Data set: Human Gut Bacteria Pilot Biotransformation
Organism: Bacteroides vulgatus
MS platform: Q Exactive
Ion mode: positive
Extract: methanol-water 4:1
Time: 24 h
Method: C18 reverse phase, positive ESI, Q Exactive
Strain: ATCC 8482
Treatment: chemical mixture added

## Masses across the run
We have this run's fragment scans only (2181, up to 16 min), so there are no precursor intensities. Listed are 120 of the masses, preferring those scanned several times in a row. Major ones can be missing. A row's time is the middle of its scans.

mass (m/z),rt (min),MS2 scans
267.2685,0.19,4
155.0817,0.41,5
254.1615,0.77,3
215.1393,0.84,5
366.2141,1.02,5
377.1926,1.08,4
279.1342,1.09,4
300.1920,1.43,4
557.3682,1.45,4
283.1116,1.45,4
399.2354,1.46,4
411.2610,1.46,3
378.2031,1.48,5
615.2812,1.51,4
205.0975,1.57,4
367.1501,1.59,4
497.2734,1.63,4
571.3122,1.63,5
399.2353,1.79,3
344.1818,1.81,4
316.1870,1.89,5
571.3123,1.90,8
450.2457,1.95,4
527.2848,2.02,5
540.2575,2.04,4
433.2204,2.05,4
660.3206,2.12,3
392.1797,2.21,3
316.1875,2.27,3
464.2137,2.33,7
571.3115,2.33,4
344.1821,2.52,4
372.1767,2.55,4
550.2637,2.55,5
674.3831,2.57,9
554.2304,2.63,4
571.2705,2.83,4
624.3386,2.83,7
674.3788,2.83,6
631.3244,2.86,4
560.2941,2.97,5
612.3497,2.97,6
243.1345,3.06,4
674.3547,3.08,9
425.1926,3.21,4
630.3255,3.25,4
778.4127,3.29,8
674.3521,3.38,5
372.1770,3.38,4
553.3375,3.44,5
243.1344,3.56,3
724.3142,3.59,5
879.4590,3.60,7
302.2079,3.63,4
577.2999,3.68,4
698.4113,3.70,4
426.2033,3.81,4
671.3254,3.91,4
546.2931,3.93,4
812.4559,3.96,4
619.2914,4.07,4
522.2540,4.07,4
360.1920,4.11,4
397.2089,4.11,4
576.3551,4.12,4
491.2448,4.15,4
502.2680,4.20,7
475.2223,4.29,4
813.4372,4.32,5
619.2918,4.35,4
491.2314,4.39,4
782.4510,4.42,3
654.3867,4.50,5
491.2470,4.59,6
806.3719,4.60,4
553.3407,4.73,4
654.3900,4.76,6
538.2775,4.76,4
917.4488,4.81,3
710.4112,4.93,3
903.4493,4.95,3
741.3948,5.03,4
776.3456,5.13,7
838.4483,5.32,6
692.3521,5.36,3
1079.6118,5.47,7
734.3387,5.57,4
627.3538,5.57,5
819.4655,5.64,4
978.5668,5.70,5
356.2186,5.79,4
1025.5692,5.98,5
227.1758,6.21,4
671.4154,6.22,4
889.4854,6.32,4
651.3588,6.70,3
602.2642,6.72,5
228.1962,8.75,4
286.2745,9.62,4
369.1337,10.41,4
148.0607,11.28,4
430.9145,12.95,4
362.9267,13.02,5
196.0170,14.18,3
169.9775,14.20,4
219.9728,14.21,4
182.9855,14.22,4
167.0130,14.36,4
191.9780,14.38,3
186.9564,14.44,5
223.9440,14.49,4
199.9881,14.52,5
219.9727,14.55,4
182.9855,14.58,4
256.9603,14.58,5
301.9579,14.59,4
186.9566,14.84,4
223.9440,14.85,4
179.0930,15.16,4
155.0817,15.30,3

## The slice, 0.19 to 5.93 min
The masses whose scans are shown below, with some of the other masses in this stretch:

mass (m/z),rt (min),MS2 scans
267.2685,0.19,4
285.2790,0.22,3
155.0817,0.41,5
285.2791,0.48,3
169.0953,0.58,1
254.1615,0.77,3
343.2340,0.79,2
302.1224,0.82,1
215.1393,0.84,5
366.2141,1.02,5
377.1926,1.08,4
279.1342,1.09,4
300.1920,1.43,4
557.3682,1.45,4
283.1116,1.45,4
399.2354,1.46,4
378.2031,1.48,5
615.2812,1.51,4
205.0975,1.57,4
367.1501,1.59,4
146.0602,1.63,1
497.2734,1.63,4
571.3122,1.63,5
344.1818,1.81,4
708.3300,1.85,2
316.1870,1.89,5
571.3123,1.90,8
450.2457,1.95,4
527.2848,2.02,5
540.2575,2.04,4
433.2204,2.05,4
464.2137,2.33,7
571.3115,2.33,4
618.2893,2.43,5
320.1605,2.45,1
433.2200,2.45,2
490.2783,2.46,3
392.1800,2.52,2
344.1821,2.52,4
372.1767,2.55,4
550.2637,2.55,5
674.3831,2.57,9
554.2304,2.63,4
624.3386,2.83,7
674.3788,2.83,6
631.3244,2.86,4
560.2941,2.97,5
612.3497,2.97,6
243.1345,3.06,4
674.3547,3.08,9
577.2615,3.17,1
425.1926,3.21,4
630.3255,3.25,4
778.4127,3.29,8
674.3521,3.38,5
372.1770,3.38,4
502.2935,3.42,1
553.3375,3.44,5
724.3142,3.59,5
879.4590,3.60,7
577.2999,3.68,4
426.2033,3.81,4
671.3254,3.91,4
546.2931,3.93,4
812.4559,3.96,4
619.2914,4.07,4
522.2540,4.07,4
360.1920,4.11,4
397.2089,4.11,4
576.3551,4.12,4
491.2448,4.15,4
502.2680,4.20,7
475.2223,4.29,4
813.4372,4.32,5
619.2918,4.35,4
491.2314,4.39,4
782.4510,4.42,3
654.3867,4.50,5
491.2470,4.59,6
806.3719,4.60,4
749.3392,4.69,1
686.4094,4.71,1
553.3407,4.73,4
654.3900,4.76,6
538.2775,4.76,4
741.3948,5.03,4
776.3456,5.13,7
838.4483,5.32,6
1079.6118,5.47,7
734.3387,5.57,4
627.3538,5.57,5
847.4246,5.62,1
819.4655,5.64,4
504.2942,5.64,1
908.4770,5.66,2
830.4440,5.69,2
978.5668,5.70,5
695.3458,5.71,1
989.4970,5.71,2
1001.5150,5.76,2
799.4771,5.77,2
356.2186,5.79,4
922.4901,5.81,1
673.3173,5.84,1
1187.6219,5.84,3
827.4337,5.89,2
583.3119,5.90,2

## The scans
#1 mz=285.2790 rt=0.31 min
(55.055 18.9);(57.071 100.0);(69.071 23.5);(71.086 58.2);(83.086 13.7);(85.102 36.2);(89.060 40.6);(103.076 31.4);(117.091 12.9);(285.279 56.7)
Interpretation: [M+H]+ of C18H36O2; probably stearic acid, CCCCCCCCCCCCCCCCCC(=O)O or a near isomer. Class: Fatty Acyls.
Assigned peaks: m/z 55.055 C4H7+; m/z 57.071 C4H9+; m/z 69.071 C5H9+; m/z 71.086 C5H11+; m/z 83.086 C6H11+; m/z 85.102 C6H13+; m/z 103.076 C5H11O2+; m/z 117.091 C6H13O2+; m/z 285.279 precursor
Candidates for C18H36O2 [M+H]+, with the chance of each: stearic acid, CCCCCCCCCCCCCCCCCC(=O)O: 0.26; ethyl hexadecanoate, CCCCCCCCCCCCCCCC(=O)OCC: 0.06; something else: 0.68

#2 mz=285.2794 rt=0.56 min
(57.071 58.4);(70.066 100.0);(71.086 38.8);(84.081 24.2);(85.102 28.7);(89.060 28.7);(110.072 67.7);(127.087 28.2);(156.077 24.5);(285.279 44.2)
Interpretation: By mass alone: 89.060 C4H9O2+, 85.102 C6H13+, 84.081 C5H10N+. Often a marker: 89.060 (polyethylene glycol unit), 84.081 (lysine or pipecolate immonium); isomers are possible.

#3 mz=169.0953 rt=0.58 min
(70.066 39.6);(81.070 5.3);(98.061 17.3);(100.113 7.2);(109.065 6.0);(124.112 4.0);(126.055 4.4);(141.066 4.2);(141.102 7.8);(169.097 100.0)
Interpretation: C8H13N2O2+; most likely C8H12N2O2 as [M+H]+. No structure assigned.
Assigned peaks: m/z 70.066 C4H8N+ (loss of C4H5NO2); m/z 81.070 C6H9+ (loss of C2H4N2O2); m/z 98.061 C5H8NO+ (loss of C3H5NO); m/z 109.065 C7H9O+ (loss of CH4N2O); m/z 126.055 C6H8NO2+ (loss of C2H5N); m/z 141.066 C6H9N2O2+ (loss of C2H4); m/z 141.102 C7H13N2O+ (loss of CO); m/z 169.097 precursor
Candidates for C8H12N2O2 [M+H]+, with the chance of each: Cyclo(-Ala-Pro), CC1N=C(O)C2CCCN2C1=O: 0.22; something else: 0.78

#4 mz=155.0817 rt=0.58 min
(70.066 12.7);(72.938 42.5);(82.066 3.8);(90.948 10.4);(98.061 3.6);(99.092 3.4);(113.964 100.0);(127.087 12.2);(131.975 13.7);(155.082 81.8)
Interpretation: The ion is C7H11N2O2+. Much of the strong signal is not assigned to this ion.

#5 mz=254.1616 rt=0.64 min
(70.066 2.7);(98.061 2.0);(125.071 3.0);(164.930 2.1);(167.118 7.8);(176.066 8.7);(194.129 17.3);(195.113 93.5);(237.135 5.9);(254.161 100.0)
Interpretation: [M+H]+ of C11H19N5O2; a weak lead is Verpacamide A, NC(N)=NCCCC1NC(=O)C2CCCN2C1=O or something close to it.
Assigned peaks: m/z 167.118 C9H15N2O+ (loss of C2H5N3O); m/z 194.129 C10H16N3O+ (loss of CH4N2O); m/z 195.113 C10H15N2O2+ (loss of CH5N3); m/z 237.135 C11H17N4O2+ (loss of NH3); m/z 254.161 precursor

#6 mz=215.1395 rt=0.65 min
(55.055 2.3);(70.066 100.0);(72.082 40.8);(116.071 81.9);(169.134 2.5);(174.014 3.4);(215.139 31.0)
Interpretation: [M+H]+ of C10H18N2O3; probably Valylproline, CC(C)C(N)C(=O)N1CCCC1C(=O)O or a near isomer. Class: Carboxylic acids and derivatives.
Assigned peaks: m/z 70.066 C4H8N+; m/z 72.082 C4H10N+; m/z 116.071 C5H10NO2+ (loss of C5H9NO); m/z 215.139 precursor

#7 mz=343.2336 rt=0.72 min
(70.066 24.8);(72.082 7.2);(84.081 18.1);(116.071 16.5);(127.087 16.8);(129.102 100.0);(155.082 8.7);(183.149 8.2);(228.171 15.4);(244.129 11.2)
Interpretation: [M+H]+ of C16H30N4O4; a weak lead is Lys-Val-Pro, CC(C)C(NC(=O)C(N)CCCCN)C(=O)N1CCCC1C(=O)O or something close to it.
Assigned peaks: m/z 70.066 C4H8N+; m/z 72.082 C4H10N+; m/z 84.081 C5H10N+; m/z 116.071 C5H10NO2+; m/z 127.087 C6H11N2O+; m/z 129.102 C6H13N2O+; m/z 155.082 C7H11N2O2+; m/z 183.149 C10H19N2O+; m/z 228.171 C11H22N3O2+; m/z 244.129 C10H18N3O4+ (loss of C6H13N)

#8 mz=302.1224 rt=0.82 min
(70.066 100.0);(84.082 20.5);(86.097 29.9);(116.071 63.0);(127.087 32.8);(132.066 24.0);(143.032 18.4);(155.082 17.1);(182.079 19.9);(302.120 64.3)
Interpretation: [M+Na]+ of C11H21NO7; a weak lead is CC(C)C(NC(C=O)C(O)C(O)C(O)CO)C(=O)O or something close to it.
Assigned peaks: m/z 70.066 C4H8N+; m/z 84.082 C5H10N+; m/z 86.097 C5H12N+; m/z 116.071 C5H10NO2+; m/z 132.066 C5H10NO3+; m/z 143.032 C4H8NaO4+; m/z 182.079 C7H13NNaO3+; m/z 302.120 precursor
Candidates for C11H21NO7 [M+Na]+, with the chance of each: CC(C)C(NC(C=O)C(O)C(O)C(O)CO)C(=O)O: 0.30; CC(C)C(NC1OC(CO)C(O)C(O)C1O)C(=O)O: 0.04; something else: 0.66

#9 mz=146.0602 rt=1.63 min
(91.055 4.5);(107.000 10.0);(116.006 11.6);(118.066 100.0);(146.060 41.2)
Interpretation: The ion is C9H8NO+. This scan alone may not settle the call.
Assigned peaks: m/z 91.055 C7H7+ (loss of C2HNO); m/z 118.066 C8H8N+ (loss of CO); m/z 146.060 precursor

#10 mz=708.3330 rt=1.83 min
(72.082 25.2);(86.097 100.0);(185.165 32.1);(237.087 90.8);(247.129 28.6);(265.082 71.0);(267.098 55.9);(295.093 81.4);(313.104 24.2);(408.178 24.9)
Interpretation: By mass alone: 86.097 C5H12N+. Often a marker: 86.097 (leucine or isoleucine immonium); isomers are possible. Formula candidates: C38H50N3O8S+, score 0.08.

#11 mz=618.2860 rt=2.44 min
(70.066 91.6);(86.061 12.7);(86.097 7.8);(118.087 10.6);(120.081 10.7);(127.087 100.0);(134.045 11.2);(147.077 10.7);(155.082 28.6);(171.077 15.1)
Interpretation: By mass alone: 171.077 C7H11N2O3+, 155.082 C7H11N2O2+, 147.077 C5H11N2O3+, 127.087 C6H11N2O+, 120.081 C8H10N+, 118.087 C5H12NO2+, 86.097 C5H12N+, 86.061 C4H8NO+.

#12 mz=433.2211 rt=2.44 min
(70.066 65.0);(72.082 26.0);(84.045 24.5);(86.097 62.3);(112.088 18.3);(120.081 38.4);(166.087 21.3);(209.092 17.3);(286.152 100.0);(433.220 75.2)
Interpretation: C20H29N6O5+; most likely C20H28N6O5 as [M+H]+. No structure assigned.
Assigned peaks: m/z 70.066 C4H8N+; m/z 72.082 C4H10N+; m/z 84.045 C4H6NO+; m/z 86.097 C5H12N+; m/z 112.088 C5H10N3+; m/z 120.081 C8H10N+; m/z 166.087 C9H12NO2+; m/z 209.092 C10H13N2O3+; m/z 286.152 C11H20N5O4+; m/z 433.220 precursor
Candidates, with the chance of each: N=C(N)NCCCC(NC(=O)C1CCC(=O)N1)C(=O)NC(Cc1ccccc1)C(=O)O as [M+H]+ (in silico): 0.16; Glu-Arg-Phe, NC(N)=NCCCC(NC(=O)C(N)CCC(=O)O)C(=O)NC(Cc1ccccc1)C(=O)O as [M+H-H2O]+: 0.05; something else: 0.79

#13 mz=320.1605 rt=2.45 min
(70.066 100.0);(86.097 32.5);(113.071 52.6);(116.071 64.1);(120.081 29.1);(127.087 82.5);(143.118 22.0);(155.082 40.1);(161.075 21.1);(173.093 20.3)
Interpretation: [M+H]+ of C16H21N3O4; a weak lead is Gly-Phe-Pro, NCC(=O)NC(Cc1ccccc1)C(=O)N1CCCC1C(=O)O or something close to it.
Assigned peaks: m/z 70.066 C4H8N+; m/z 86.097 C5H12N+; m/z 113.071 C5H9N2O+; m/z 116.071 C5H10NO2+; m/z 120.081 C8H10N+; m/z 127.087 C6H11N2O+; m/z 143.118 C7H15N2O+; m/z 155.082 C7H11N2O2+; m/z 173.093 C7H13N2O3+
Candidates for C16H21N3O4 [M+H]+, with the chance of each: Gly-Phe-Pro, NCC(=O)NC(Cc1ccccc1)C(=O)N1CCCC1C(=O)O: 0.34; Gly-Pro-Phe, NCC(=O)N1CCCC1C(=O)NC(Cc1ccccc1)C(=O)O: 0.15; something else: 0.51

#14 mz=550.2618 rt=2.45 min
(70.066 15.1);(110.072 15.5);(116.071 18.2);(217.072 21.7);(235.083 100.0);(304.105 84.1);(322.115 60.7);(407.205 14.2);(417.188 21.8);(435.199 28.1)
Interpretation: C24H36N7O8+; most likely C24H35N7O8 as [M+H]+. No structure assigned. Class: Polypeptides.
Assigned peaks: m/z 70.066 C4H8N+; m/z 110.072 C5H8N3+; m/z 116.071 C5H10NO2+; m/z 217.072 C10H9N4O2+; m/z 235.083 C10H11N4O3+; m/z 322.115 C13H16N5O5+; m/z 407.205 C18H27N6O5+; m/z 417.188 C16H27N5O8+•; m/z 435.199 C19H27N6O6+

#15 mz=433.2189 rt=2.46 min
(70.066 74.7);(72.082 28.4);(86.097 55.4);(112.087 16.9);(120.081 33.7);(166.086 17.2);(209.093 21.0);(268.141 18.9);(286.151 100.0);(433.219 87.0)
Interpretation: C20H29N6O5+; most likely C20H28N6O5 as [M+H]+. No structure assigned.
Assigned peaks: m/z 70.066 C4H8N+; m/z 72.082 C4H10N+; m/z 86.097 C5H12N+; m/z 112.087 C5H10N3+; m/z 120.081 C8H10N+; m/z 166.086 C9H12NO2+; m/z 209.093 C10H13N2O3+; m/z 268.141 C11H18N5O3+; m/z 286.151 C11H20N5O4+; m/z 433.219 precursor
Candidates, with the chance of each: N=C(N)NCCCC(NC(=O)C1CCC(=O)N1)C(=O)NC(Cc1ccccc1)C(=O)O as [M+H]+ (in silico): 0.16; Glu-Arg-Phe, NC(N)=NCCCC(NC(=O)C(N)CCC(=O)O)C(=O)NC(Cc1ccccc1)C(=O)O as [M+H-H2O]+: 0.05; something else: 0.79

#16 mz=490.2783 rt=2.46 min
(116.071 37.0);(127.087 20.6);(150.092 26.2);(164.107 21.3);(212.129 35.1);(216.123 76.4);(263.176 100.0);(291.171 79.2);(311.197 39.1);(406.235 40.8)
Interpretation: By mass alone: 164.107 C10H14NO+, 150.092 C9H12NO+, 127.087 C6H11N2O+, 116.071 C5H10NO2+.

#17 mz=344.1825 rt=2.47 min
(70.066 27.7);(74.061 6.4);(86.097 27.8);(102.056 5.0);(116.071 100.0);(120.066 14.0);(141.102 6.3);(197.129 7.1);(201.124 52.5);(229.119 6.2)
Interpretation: [M+H]+ of C15H25N3O6; a weak lead is Asp-Ile-Pro, CCC(C)C(NC(=O)C(N)CC(=O)O)C(=O)N1CCCC1C(=O)O or something close to it. Class: Carboxylic acids and derivatives.
Assigned peaks: m/z 70.066 C4H8N+; m/z 74.061 C3H8NO+; m/z 86.097 C5H12N+; m/z 102.056 C4H8NO2+; m/z 116.071 C5H10NO2+; m/z 120.066 C4H10NO3+; m/z 141.102 C7H13N2O+; m/z 197.129 C10H17N2O2+; m/z 201.124 C9H17N2O3+; m/z 229.119 C10H17N2O4+

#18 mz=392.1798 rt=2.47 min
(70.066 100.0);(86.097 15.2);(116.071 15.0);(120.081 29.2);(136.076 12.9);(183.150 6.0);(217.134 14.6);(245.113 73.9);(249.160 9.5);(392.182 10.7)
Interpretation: C19H26N3O6+; most likely C19H25N3O6 as [M+H]+. No structure assigned.
Assigned peaks: m/z 70.066 C4H8N+; m/z 86.097 C5H12N+; m/z 116.071 C5H10NO2+; m/z 120.081 C8H10N+; m/z 136.076 C8H10NO+; m/z 183.150 C10H19N2O+; m/z 217.134 C13H17N2O+; m/z 249.160 C14H21N2O2+; m/z 392.182 precursor
Candidates for C19H25N3O6 [M+H]+, with the chance of each: Pro-Phe-Glu, O=C(O)CCC(NC(=O)C(Cc1ccccc1)NC(=O)C1CCCN1)C(=O)O: 0.09; Pro-Glu-Phe, O=C(O)CCC(NC(=O)C1CCCN1)C(=O)NC(Cc1ccccc1)C(=O)O: 0.09; COC(=O)C(CC(=O)O)NC(=O)C1CCCN1C(=O)C(N)Cc1ccccc1 (in silico): 0.03; something else: 0.79

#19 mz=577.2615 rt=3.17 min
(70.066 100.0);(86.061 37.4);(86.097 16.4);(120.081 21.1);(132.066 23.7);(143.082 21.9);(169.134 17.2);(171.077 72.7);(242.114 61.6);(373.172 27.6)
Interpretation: C26H37N6O9+; most likely C26H36N6O9 as [M+H]+. No structure assigned. This scan alone may not settle the call.
Assigned peaks: m/z 70.066 C4H8N+; m/z 86.061 C4H8NO+; m/z 86.097 C5H12N+; m/z 120.081 C8H10N+; m/z 132.066 C5H10NO3+; m/z 143.082 C6H11N2O2+; m/z 169.134 C9H17N2O+; m/z 171.077 C7H11N2O3+; m/z 242.114 C10H16N3O4+; m/z 373.172 C15H25N4O7+

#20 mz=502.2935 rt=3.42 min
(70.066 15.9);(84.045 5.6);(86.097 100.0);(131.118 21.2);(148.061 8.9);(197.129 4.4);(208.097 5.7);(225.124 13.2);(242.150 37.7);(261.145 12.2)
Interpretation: By mass alone: 148.061 C5H10NO4+, 131.118 C6H15N2O+, 86.097 C5H12N+, 84.045 C4H6NO+. Often a marker: 86.097 (leucine or isoleucine immonium); isomers are possible.

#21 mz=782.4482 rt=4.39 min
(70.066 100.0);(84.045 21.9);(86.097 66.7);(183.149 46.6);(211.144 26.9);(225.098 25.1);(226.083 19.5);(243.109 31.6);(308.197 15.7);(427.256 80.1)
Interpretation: By mass alone: 86.097 C5H12N+, 84.045 C4H6NO+. Often a marker: 86.097 (leucine or isoleucine immonium), 84.045 (glutamate or glutamine fragment); isomers are possible.

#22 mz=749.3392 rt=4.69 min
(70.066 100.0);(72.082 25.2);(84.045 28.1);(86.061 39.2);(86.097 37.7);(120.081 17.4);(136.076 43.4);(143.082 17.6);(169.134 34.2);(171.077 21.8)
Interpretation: By mass alone: 171.077 C7H11N2O3+, 169.134 C9H17N2O+, 143.082 C6H11N2O2+, 136.076 C8H10NO+, 120.081 C8H10N+, 86.097 C5H12N+, 86.061 C4H8NO+, 84.045 C4H6NO+, 72.082 C4H10N+, 70.066 C4H8N+. Often a marker: 136.076 (tyrosine immonium), 120.081 (phenylalanine immonium), 86.097 (leucine or isoleucine immonium); isomers are possible.

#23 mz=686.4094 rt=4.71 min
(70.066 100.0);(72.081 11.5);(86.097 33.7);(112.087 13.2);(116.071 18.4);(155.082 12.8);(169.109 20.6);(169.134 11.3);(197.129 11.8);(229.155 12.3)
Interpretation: By mass alone: 169.134 C9H17N2O+, 155.082 C7H11N2O2+, 116.071 C5H10NO2+, 112.087 C5H10N3+, 86.097 C5H12N+, 72.081 C4H10N+. Often a marker: 86.097 (leucine or isoleucine immonium); isomers are possible.

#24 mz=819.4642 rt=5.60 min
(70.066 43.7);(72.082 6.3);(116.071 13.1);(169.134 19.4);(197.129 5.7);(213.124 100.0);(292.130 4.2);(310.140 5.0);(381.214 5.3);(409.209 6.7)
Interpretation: By mass alone: 169.134 C9H17N2O+, 116.071 C5H10NO2+, 72.082 C4H10N+.

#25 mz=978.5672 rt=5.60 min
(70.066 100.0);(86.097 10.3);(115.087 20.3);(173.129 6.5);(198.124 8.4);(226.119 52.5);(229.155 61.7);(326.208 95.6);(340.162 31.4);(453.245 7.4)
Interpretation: Tentative composition C45H76N11O13+.
Assigned peaks: m/z 70.066 C4H8N+; m/z 86.097 C5H12N+; m/z 115.087 C5H11N2O+; m/z 173.129 C8H17N2O2+; m/z 198.124 C9H16N3O2+; m/z 226.119 C10H16N3O3+; m/z 229.155 C11H21N2O3+; m/z 326.208 C16H28N3O4+

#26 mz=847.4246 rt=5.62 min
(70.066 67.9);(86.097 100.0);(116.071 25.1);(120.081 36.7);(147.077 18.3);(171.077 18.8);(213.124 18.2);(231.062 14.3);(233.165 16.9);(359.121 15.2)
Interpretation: C39H59N8O13+; most likely C39H58N8O13 as [M+H]+. No structure assigned.
Assigned peaks: m/z 70.066 C4H8N+; m/z 86.097 C5H12N+; m/z 116.071 C5H10NO2+; m/z 120.081 C8H10N+; m/z 147.077 C5H11N2O3+; m/z 171.077 C7H11N2O3+; m/z 213.124 C10H17N2O3+; m/z 231.062 C8H11N2O6+; m/z 233.165 C14H21N2O+

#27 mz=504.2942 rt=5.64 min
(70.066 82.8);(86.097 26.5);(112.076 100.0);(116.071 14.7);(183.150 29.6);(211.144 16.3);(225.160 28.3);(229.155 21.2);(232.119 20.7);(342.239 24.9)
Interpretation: Tentative composition C23H42N3O9+. This scan alone may not settle the call.
Assigned peaks: m/z 70.066 C4H8N+; m/z 86.097 C5H12N+; m/z 112.076 C6H10NO+; m/z 116.071 C5H10NO2+; m/z 183.150 C10H19N2O+; m/z 211.144 C11H19N2O2+; m/z 225.160 C12H21N2O2+; m/z 229.155 C11H21N2O3+; m/z 232.119 C10H18NO5+; m/z 342.239 C17H32N3O4+

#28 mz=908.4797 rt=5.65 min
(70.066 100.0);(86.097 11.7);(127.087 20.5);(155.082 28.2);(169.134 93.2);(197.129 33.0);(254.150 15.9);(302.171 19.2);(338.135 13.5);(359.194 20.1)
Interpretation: By mass alone: 169.134 C9H17N2O+, 155.082 C7H11N2O2+, 127.087 C6H11N2O+, 86.097 C5H12N+.

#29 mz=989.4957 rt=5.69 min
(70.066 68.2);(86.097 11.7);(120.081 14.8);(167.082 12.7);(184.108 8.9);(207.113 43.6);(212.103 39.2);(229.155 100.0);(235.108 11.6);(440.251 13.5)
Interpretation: Tentative composition C45H69N10O15+.
Assigned peaks: m/z 70.066 C4H8N+; m/z 86.097 C5H12N+; m/z 120.081 C8H10N+; m/z 167.082 C8H11N2O2+; m/z 184.108 C8H14N3O2+; m/z 207.113 C11H15N2O2+; m/z 212.103 C9H14N3O3+; m/z 229.155 C11H21N2O3+; m/z 235.108 C12H15N2O3+

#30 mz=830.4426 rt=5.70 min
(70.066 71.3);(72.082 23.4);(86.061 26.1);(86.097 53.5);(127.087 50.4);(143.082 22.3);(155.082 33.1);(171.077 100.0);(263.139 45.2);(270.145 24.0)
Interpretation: C39H60N9O11+; most likely C39H59N9O11 as [M+H]+. No structure assigned.
Assigned peaks: m/z 70.066 C4H8N+; m/z 72.082 C4H10N+; m/z 86.061 C4H8NO+; m/z 86.097 C5H12N+; m/z 127.087 C6H11N2O+; m/z 143.082 C6H11N2O2+; m/z 155.082 C7H11N2O2+; m/z 171.077 C7H11N2O3+; m/z 263.139 C14H19N2O3+; m/z 270.145 C12H20N3O4+

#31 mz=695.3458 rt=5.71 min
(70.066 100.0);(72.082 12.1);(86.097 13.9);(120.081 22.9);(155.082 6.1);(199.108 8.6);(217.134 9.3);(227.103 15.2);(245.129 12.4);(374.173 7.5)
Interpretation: By mass alone: 155.082 C7H11N2O2+, 120.081 C8H10N+, 86.097 C5H12N+. Often a marker: 120.081 (phenylalanine immonium); isomers are possible.

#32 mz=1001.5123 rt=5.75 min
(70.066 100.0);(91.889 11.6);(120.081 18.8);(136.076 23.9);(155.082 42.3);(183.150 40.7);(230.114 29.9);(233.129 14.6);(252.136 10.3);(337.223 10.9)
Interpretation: [M+H]+ of C50H68N10O12; a weak lead is CCC(C)C(NC(=O)C1CCCN1C(=O)CNC(=O)C1CCCN1C(=O)C(Cc1ccccc1)NC(=O)C1CCCN1C(=O)C(N)Cc1ccc(O)cc1)C(=O)N1CCCC1C(=O)NC(CC(N)=O)C(=O)O or something close to it.
Assigned peaks: m/z 70.066 C4H8N+; m/z 120.081 C8H10N+; m/z 136.076 C8H10NO+; m/z 155.082 C7H11N2O2+; m/z 183.150 C10H19N2O+; m/z 230.114 C9H16N3O4+; m/z 233.129 C13H17N2O2+; m/z 252.136 C12H18N3O3+
Candidates for C50H68N10O12 [M+H]+, with the chance of each: CCC(C)C(NC(=O)C1CCCN1C(=O)CNC(=O)C1CCCN1C(=O)C(Cc1ccccc1)NC(=O)C1CCCN1C(=O)C(N)Cc1ccc(O)cc1)C(=O)N1CCCC1C(=O)NC(CC(N)=O)C(=O)O: 0.41; something else: 0.59

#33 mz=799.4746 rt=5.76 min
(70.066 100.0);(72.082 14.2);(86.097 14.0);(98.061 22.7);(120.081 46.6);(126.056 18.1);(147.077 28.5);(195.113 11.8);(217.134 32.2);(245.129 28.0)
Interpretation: C40H63N8O9+; most likely C40H62N8O9 as [M+H]+. No structure assigned.
Assigned peaks: m/z 70.066 C4H8N+; m/z 72.082 C4H10N+; m/z 86.097 C5H12N+; m/z 98.061 C5H8NO+; m/z 120.081 C8H10N+; m/z 126.056 C6H8NO2+; m/z 147.077 C5H11N2O3+; m/z 195.113 C10H15N2O2+; m/z 217.134 C13H17N2O+; m/z 245.129 C14H17N2O2+

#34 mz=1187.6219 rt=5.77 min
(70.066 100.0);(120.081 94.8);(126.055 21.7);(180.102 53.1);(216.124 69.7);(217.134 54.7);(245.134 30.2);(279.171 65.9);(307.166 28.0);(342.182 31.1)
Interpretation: By mass alone: 126.055 C6H8NO2+, 120.081 C8H10N+. Often a marker: 120.081 (phenylalanine immonium); isomers are possible.

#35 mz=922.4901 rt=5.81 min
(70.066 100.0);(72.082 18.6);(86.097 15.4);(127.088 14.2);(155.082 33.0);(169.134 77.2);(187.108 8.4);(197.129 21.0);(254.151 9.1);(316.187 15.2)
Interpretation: By mass alone: 169.134 C9H17N2O+, 155.082 C7H11N2O2+, 127.088 C6H11N2O+, 86.097 C5H12N+, 72.082 C4H10N+. Often a marker: 86.097 (leucine or isoleucine immonium); isomers are possible.

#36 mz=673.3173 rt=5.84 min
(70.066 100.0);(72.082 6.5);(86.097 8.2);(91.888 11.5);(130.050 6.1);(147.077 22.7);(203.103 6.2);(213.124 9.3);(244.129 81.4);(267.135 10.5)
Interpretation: By mass alone: 147.077 C5H11N2O3+, 130.050 C5H8NO3+.

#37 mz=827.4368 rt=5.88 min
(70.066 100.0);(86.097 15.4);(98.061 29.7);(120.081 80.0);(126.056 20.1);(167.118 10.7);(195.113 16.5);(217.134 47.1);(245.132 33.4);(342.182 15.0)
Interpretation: By mass alone: 167.118 C9H15N2O+, 126.056 C6H8NO2+, 120.081 C8H10N+, 98.061 C5H8NO+, 86.097 C5H12N+. Often a marker: 120.081 (phenylalanine immonium), 86.097 (leucine or isoleucine immonium); isomers are possible.

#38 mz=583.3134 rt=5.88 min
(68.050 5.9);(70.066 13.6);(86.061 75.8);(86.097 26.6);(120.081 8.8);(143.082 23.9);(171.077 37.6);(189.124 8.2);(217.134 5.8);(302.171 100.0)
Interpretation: By mass alone: 171.077 C7H11N2O3+, 143.082 C6H11N2O2+, 120.081 C8H10N+, 86.097 C5H12N+, 86.061 C4H8NO+. Often a marker: 86.097 (leucine or isoleucine immonium); isomers are possible. Formula candidates: C31H43N4O7+, score 0.14.

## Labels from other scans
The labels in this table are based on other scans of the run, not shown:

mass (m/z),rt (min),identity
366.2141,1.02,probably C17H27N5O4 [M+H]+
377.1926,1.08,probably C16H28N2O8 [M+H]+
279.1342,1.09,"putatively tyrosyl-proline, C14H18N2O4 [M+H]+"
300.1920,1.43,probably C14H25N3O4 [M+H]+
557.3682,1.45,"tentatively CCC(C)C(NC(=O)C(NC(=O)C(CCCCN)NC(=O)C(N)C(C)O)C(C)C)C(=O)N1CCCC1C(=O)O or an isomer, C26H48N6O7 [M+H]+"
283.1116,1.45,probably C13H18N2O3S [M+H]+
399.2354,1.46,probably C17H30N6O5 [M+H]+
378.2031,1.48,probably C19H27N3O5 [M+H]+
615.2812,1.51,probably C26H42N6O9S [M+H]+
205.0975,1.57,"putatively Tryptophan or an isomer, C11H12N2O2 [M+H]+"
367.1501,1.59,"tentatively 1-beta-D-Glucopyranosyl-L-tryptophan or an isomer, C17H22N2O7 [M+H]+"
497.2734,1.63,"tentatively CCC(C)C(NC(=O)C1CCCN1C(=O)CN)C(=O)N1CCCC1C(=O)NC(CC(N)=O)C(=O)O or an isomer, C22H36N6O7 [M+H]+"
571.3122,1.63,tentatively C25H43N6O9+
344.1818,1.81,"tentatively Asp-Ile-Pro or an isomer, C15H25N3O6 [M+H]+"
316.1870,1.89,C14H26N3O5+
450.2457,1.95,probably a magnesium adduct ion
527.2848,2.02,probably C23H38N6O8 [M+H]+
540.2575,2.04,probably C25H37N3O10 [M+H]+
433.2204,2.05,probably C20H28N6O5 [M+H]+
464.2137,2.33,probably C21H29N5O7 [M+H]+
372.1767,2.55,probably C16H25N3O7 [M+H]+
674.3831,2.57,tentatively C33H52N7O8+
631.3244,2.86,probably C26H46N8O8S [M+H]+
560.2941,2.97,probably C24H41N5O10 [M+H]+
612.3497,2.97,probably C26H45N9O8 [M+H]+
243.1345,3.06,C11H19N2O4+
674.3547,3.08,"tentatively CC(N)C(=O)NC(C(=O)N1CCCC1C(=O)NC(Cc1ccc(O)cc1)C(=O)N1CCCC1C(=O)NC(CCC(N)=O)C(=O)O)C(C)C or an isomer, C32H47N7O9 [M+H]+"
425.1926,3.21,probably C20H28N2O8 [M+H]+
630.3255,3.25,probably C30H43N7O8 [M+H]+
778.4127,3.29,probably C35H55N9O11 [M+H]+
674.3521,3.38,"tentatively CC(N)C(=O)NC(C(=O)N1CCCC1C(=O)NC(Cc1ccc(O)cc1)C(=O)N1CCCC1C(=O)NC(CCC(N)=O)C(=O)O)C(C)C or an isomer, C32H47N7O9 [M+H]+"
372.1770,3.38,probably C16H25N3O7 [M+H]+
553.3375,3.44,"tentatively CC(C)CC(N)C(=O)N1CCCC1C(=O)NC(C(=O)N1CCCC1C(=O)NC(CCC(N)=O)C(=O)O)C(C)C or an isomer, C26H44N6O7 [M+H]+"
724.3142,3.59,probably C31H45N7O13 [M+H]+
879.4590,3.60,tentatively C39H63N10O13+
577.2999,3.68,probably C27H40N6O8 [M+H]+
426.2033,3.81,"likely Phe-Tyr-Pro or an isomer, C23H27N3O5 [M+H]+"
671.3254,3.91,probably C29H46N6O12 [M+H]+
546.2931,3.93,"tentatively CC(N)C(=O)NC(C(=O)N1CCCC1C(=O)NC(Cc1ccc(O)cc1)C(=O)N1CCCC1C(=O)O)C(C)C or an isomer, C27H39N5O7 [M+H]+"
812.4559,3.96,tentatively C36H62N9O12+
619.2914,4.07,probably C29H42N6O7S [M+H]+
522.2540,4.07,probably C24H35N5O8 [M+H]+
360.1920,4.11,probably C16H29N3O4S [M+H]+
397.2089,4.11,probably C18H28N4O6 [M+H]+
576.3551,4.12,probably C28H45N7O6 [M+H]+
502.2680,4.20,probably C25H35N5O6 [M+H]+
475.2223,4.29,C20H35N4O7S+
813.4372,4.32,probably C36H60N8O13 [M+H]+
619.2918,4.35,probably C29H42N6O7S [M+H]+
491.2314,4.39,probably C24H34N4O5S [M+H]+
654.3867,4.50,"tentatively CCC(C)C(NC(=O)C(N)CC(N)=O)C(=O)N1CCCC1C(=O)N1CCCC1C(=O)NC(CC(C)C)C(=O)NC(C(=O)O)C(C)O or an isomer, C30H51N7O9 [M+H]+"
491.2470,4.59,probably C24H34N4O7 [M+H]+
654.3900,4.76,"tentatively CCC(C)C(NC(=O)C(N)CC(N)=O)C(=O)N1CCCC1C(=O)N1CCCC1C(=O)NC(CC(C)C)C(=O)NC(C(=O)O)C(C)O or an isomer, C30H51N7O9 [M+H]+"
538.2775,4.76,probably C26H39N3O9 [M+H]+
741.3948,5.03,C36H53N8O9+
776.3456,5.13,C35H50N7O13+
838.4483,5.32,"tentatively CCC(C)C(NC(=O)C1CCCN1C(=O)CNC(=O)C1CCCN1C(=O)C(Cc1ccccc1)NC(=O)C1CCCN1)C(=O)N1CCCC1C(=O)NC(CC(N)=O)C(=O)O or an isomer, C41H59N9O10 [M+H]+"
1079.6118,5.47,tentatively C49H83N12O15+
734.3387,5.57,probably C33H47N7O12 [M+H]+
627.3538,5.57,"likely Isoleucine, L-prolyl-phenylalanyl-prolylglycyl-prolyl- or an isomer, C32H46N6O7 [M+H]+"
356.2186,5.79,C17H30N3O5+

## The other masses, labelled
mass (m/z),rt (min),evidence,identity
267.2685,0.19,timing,probably [M+H-H2O]+ of the molecule that gives 285.2790 (likely stearic acid or an isomer)
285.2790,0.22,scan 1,"likely stearic acid or an isomer, C18H36O2 [M+H]+"
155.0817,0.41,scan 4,probably C7H11N2O2+ (the spectrum may be mixed)
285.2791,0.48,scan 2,unknown
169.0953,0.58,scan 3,probably C8H12N2O2 [M+H]+
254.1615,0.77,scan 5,"tentatively Verpacamide A or an isomer, C11H19N5O2 [M+H]+"
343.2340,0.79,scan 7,"tentatively Lys-Val-Pro or an isomer, C16H30N4O4 [M+H]+"
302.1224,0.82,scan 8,"tentatively CC(C)C(NC(C=O)C(O)C(O)C(O)CO)C(=O)O or an isomer, C11H21NO7 [M+Na]+"
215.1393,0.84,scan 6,"likely Valylproline or an isomer, C10H18N2O3 [M+H]+"
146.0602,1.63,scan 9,probably C9H8NO+
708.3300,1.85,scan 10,unknown
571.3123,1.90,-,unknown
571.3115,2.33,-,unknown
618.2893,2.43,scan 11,unknown
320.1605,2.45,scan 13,"tentatively Gly-Phe-Pro or an isomer, C16H21N3O4 [M+H]+"
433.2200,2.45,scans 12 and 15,probably C20H28N6O5 [M+H]+
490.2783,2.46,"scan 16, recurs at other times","unknown (perhaps background, or a peak's tail)"
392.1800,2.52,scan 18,probably C19H25N3O6 [M+H]+
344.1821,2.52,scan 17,"tentatively Asp-Ile-Pro or an isomer, C15H25N3O6 [M+H]+"
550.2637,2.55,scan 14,probably C24H35N7O8 [M+H]+
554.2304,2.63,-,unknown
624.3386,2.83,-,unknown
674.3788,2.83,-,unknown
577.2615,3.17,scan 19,probably C26H36N6O9 [M+H]+
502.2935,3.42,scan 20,unknown
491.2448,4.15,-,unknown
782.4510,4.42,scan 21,unknown
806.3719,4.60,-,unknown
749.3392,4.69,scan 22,unknown
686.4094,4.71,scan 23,unknown
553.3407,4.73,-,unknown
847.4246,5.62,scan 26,probably C39H58N8O13 [M+H]+
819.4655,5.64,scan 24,unknown
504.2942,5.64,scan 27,tentatively C23H42N3O9+
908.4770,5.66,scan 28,unknown
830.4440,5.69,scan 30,probably C39H59N9O11 [M+H]+
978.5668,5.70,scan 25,tentatively C45H76N11O13+
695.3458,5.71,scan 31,unknown
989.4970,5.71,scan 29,tentatively C45H69N10O15+
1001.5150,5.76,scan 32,"tentatively CCC(C)C(NC(=O)C1CCCN1C(=O)CNC(=O)C1CCCN1C(=O)C(Cc1ccccc1)NC(=O)C1CCCN1C(=O)C(N)Cc1ccc(O)cc1)C(=O)N1CCCC1C(=O)NC(CC(N)=O)C(=O)O or an isomer, C50H68N10O12 [M+H]+"
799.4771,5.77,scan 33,probably C40H62N8O9 [M+H]+
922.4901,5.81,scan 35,unknown
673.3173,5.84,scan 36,unknown
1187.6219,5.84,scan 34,unknown
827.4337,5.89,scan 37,unknown
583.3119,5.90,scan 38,unknown

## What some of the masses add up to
- At 0.22 min, 2 masses probably come from one molecule, likely stearic acid or an isomer (C18H36O2): 285.2790 [M+H]+ and 267.2685 [M+H-H2O]+.